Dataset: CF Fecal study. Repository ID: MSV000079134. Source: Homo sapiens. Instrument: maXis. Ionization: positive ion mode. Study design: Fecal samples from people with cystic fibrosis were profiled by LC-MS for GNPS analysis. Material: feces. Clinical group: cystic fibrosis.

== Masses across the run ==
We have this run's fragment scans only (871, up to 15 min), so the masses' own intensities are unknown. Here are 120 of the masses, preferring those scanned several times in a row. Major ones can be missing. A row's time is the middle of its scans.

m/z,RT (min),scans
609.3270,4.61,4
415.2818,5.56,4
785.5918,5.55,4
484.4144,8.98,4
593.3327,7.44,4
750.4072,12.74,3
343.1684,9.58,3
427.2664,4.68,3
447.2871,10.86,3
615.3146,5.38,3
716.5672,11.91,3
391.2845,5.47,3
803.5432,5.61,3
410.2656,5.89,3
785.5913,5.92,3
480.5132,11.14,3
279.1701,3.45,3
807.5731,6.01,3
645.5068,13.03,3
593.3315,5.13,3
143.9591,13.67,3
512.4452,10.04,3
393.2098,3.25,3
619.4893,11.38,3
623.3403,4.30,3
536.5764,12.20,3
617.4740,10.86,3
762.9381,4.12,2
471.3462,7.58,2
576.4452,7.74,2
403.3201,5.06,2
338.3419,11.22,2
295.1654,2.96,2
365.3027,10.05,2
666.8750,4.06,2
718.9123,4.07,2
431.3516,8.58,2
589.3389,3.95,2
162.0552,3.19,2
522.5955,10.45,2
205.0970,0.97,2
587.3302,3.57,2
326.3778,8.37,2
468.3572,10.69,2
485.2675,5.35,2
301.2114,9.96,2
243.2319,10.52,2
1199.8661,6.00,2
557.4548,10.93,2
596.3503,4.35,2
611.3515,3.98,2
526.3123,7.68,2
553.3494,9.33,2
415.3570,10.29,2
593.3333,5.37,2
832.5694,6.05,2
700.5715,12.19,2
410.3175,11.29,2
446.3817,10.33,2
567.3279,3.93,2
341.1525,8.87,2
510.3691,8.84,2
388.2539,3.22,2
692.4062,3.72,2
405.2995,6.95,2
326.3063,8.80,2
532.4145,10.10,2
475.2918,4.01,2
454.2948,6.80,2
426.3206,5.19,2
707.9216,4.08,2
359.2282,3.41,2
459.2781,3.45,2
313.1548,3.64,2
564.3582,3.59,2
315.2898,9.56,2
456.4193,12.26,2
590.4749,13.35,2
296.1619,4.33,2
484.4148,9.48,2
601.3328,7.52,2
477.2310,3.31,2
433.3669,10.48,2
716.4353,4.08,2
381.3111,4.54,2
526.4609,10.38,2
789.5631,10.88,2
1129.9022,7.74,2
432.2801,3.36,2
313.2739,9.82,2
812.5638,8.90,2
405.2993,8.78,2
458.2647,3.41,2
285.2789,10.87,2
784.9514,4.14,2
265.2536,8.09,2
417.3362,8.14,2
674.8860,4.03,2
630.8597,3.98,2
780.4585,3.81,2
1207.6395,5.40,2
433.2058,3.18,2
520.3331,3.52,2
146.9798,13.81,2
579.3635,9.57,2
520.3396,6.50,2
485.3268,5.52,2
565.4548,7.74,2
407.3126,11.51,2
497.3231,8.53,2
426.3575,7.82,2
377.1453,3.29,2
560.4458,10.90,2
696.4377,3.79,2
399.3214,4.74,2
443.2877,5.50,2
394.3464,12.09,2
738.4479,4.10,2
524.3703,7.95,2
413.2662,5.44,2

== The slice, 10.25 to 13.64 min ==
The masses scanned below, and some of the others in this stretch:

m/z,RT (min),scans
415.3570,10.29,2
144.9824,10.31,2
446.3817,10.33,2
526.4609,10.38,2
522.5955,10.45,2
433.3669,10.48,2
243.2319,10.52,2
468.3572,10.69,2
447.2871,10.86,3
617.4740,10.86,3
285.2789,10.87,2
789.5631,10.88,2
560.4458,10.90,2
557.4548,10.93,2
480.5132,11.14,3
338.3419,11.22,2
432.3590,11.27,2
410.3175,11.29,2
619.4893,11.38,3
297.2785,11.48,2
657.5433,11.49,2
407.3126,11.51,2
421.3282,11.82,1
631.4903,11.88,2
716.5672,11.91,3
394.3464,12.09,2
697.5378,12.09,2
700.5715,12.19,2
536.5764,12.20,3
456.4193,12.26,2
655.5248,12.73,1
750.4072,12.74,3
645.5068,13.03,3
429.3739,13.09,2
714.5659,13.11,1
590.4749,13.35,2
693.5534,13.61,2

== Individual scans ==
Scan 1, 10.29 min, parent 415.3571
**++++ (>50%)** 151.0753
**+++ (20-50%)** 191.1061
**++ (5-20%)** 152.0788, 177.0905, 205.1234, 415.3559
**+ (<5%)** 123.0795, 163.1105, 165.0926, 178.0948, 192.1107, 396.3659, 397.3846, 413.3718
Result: Tentative composition C28H47O2+. This scan alone may not settle the call. Estimated probability 0.75.
Assigned peaks:
  415.3559 = C28H47O2+ (precursor)
  191.1061 = C12H15O2+
  177.0905 = C11H13O2+
  151.0753 = C9H11O2+
  123.0795 = C8H11O+
Possible structures for C28H46O2 [M+H]+ (probability):
  0.08 CC(C)=CCCC(C)CCCC(C)CCCC1(C)CCc2cc(O)c(C)c(C)c2O1
  0.07 CC(=CCCC(C)CCCC1(C)CCc2cc(O)c(C)c(C)c2O1)CCCC(C)C
  0.07 CC(=CCCC1(C)CCc2cc(O)c(C)c(C)c2O1)CCCC(C)CCCC(C)C
  0.04 CC(=CCCC(C)CCCC1(C)CCc2c(C)c(O)cc(C)c2O1)CCCC(C)C
  0.03 CC(=CCC1=C(C)C(=O)C(C)=CC1=O)CCCC(C)CCCC(C)CCCC(C)C
  0.71 none of these

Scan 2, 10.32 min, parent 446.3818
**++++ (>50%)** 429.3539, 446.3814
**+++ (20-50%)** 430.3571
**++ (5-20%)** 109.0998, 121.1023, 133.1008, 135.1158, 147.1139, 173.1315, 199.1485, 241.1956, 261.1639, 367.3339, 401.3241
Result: Losses from the precursor: NH3 to 429.3539, C2H7N to 401.3241. By mass alone: 173.1315 C13H17+, 133.1008 C10H13+. Tentative formulas, best first: C29H52NS+ 0.38. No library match.

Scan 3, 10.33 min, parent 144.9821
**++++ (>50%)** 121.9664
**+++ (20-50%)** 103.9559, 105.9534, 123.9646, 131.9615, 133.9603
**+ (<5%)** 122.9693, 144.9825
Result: Likely inorganic or metal-containing ion. Estimated probability 0.80.

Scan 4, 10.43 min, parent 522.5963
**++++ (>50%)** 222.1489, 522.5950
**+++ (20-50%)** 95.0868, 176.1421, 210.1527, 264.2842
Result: Tentative composition C36H76N+.

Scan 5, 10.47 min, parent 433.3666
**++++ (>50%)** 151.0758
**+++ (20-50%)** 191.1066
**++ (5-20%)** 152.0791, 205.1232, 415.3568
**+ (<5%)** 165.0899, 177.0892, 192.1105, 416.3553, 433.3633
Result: Likely formula C28H48O3 ([M+H]+, ion C28H49O3+). Estimated probability 0.96. Class: Prenol lipids.
Assigned peaks:
  433.3633 = C28H49O3+ (precursor)
  415.3568 = C28H47O2+ loss of H2O
  205.1232 = C13H17O2+
  191.1066 = C12H15O2+
  151.0758 = C9H11O2+

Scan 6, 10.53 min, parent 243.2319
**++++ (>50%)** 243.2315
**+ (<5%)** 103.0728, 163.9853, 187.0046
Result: Tentative composition C15H31O2+.

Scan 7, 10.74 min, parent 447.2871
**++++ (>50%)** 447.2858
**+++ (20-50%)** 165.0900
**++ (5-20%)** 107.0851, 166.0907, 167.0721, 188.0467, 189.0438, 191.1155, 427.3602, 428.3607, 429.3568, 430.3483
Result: Tentative composition C28H40NaO3+. This scan alone may not settle the call.

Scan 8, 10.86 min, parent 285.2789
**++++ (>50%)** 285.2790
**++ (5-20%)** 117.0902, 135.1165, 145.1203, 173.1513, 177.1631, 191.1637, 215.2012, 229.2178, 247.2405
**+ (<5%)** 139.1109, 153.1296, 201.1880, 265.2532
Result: Likely formula C18H36O2 ([M+H]+, ion C18H37O2+).

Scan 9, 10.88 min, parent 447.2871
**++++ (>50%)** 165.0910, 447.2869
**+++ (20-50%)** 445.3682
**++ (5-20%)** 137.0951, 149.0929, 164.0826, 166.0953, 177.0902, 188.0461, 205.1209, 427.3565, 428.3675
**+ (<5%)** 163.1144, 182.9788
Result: Tentative composition C28H40NaO3+. Estimated probability 0.71.
Assigned peaks:
  447.2869 = C28H40NaO3+ (precursor)
  177.0902 = C11H13O2+
  165.0910 = C10H13O2+
  164.0826 = C10H12O2+•
  149.0929 = C8H14NaO+
  137.0951 = C9H13O+

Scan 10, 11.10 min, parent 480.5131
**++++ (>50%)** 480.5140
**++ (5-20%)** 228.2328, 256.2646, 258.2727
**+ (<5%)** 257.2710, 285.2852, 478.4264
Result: [M+H]+ of C32H65NO; a weak lead is N-hexadecylhexadecanamide, CCCCCCCCCCCCCCCCNC(=O)CCCCCCCCCCCCCCC or something close to it. Estimated probability 0.51.
Assigned peaks:
  480.5140 = C32H66NO+ (precursor)
  256.2646 = C16H34NO+
  228.2328 = C14H30NO+

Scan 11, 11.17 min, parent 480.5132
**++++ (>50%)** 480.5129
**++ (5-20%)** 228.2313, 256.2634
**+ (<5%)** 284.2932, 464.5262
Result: Likely formula C32H65NO ([M+H]+, ion C32H66NO+). Estimated probability 0.98.
Assigned peaks:
  480.5129 = C32H66NO+ (precursor)
  284.2932 = C18H38NO+ loss of C14H28
  256.2634 = C16H34NO+
  228.2313 = C14H30NO+
Possible structures for C32H65NO [M+H]+ (probability):
  0.28 N-octadecyltetradecanamide, CCCCCCCCCCCCCCCCCCNC(=O)CCCCCCCCCCCCC
  0.24 N-hexadecylhexadecanamide, CCCCCCCCCCCCCCCCNC(=O)CCCCCCCCCCCCCCC
  0.07 N-tetradecyloctadecanamide, CCCCCCCCCCCCCCCCCC(=O)NCCCCCCCCCCCCCC
  0.41 none of these

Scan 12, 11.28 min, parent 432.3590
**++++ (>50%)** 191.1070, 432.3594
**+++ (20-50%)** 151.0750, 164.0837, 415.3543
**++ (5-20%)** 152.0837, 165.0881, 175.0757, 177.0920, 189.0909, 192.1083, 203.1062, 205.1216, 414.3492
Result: Losses from the precursor: H2O to 414.3492. Tentative formulas, best first: C26H46N3O2+ 0.86. If right, neutral C26H45N3O2, [M+H]+. Under C26H46N3O2+: fragments: 414.3492 C26H44N3O+, 205.1216 C13H17O2+, 203.1062 C13H15O2+, 191.1070 C12H15O2+, 189.0909 C12H13O2+, 175.0757 C11H11O2+, 151.0750 C9H11O2+. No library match.

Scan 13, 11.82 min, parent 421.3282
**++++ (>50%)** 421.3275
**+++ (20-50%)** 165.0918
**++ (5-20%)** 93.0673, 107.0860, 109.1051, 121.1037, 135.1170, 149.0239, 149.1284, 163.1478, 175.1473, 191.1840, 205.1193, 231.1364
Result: Likely formula C24H46O4 ([M+Na]+, ion C24H46NaO4+). Estimated probability 0.91. Class: Fatty Acyls. Another ion of the same compound would help confirm this.
Assigned peaks:
  421.3275 = C24H46NaO4+ (precursor)
  205.1193 = C11H18NaO2+
  175.1473 = C13H19+
  165.0918 = C10H13O2+
  163.1478 = C12H19+
  135.1170 = C10H15+
  107.0860 = C8H11+

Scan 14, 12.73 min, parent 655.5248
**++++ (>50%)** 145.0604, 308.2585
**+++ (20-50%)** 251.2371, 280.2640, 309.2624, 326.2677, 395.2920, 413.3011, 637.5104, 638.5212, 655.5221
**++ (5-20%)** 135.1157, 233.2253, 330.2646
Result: Likely formula C37H70N2O7 ([M+H]+, ion C37H71N2O7+). Estimated probability 0.96. Class: Carboxylic acids and derivatives.
Assigned peaks:
  655.5221 = C37H71N2O7+ (precursor)
  638.5212 = C37H70N2O6+•
  413.3011 = C22H41N2O5+
  395.2920 = C22H39N2O4+
  330.2646 = C18H36NO4+
  326.2677 = C19H36NO3+
  308.2585 = C19H34NO2+
  280.2640 = C18H34NO+
  251.2371 = C17H31O+
  233.2253 = C17H29+
  145.0604 = C5H9N2O3+
Possible structures for C37H70N2O7 [M+H]+ (probability):
  0.49 CC(C)CCCCCCCCCCCC(=O)OC(CCCCCCCCCCCC(C)C)CC(=O)NCC(=O)NC(CO)C(=O)O
  0.05 NAGlySer 15:0/17:0, CCCCCCCCCCCCCCC(=O)OC(CCCCCCCC)CCCCCCCC(=O)NCC(=O)NC(CO)C(=O)O
  0.46 none of these

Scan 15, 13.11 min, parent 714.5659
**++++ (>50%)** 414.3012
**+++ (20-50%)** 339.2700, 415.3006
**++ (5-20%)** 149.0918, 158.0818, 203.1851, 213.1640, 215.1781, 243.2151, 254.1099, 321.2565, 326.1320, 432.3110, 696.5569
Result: Composition C44H76NO6+; not identified further. Estimated probability 0.92. Class: Steroids and steroid derivatives.
Assigned peaks:
  696.5569 = C44H74NO5+ loss of H2O
  432.3110 = C26H42NO4+
  414.3012 = C26H40NO3+
  321.2565 = C24H33+
  215.1781 = C16H23+
  213.1640 = C16H21+
  158.0818 = C7H12NO3+

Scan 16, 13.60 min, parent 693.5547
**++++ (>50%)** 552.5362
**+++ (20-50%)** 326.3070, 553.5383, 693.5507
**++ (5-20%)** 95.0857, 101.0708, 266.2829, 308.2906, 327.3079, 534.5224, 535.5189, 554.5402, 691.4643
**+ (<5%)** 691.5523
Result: [M+H]+ of PE-Cer 35:0;O3, C37H77N2O7P. Estimated probability 0.91.
Assigned peaks:
  693.5507 = C37H78N2O7P+ (precursor)
  552.5362 = C35H70NO3+ loss of C2H8NO4P
  535.5189 = C34H67N2O2+
  534.5224 = C35H68NO2+
  266.2829 = C18H36N+
  101.0708 = C4H9N2O+
  95.0857 = C7H11+

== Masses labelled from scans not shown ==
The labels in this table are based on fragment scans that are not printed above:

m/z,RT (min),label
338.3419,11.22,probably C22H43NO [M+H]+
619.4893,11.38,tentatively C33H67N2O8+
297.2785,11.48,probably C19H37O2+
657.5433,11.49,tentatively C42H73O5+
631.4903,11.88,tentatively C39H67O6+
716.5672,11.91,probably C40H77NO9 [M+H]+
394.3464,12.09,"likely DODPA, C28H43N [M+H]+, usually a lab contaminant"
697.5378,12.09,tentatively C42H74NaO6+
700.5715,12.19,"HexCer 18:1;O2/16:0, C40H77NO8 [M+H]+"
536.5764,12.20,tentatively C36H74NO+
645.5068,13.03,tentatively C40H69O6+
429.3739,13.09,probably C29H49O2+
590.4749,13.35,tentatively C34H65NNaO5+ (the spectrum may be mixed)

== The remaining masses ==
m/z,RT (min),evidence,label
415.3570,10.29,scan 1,tentatively C28H47O2+
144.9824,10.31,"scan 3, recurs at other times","probably an inorganic or metal-containing ion (perhaps background, or a peak's tail)"
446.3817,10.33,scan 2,unlabelled
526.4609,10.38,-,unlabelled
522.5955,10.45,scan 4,tentatively C36H76N+
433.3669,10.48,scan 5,probably C28H48O3 [M+H]+
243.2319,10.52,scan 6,tentatively C15H31O2+
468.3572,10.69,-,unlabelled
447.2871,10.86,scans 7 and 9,tentatively C28H40NaO3+
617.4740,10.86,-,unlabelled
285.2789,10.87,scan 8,probably C18H36O2 [M+H]+
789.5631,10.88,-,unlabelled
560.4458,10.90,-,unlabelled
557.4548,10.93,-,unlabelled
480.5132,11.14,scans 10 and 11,"tentatively N-hexadecylhexadecanamide or an isomer, C32H65NO [M+H]+, usually a lab contaminant"
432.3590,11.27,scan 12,unlabelled
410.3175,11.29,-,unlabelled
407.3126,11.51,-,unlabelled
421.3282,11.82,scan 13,probably C24H46O4 [M+Na]+
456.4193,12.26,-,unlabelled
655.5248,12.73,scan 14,probably C37H70N2O7 [M+H]+
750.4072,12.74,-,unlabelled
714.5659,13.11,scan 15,C44H76NO6+
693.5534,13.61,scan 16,"PE-Cer 35:0;O3, C37H77N2O7P [M+H]+"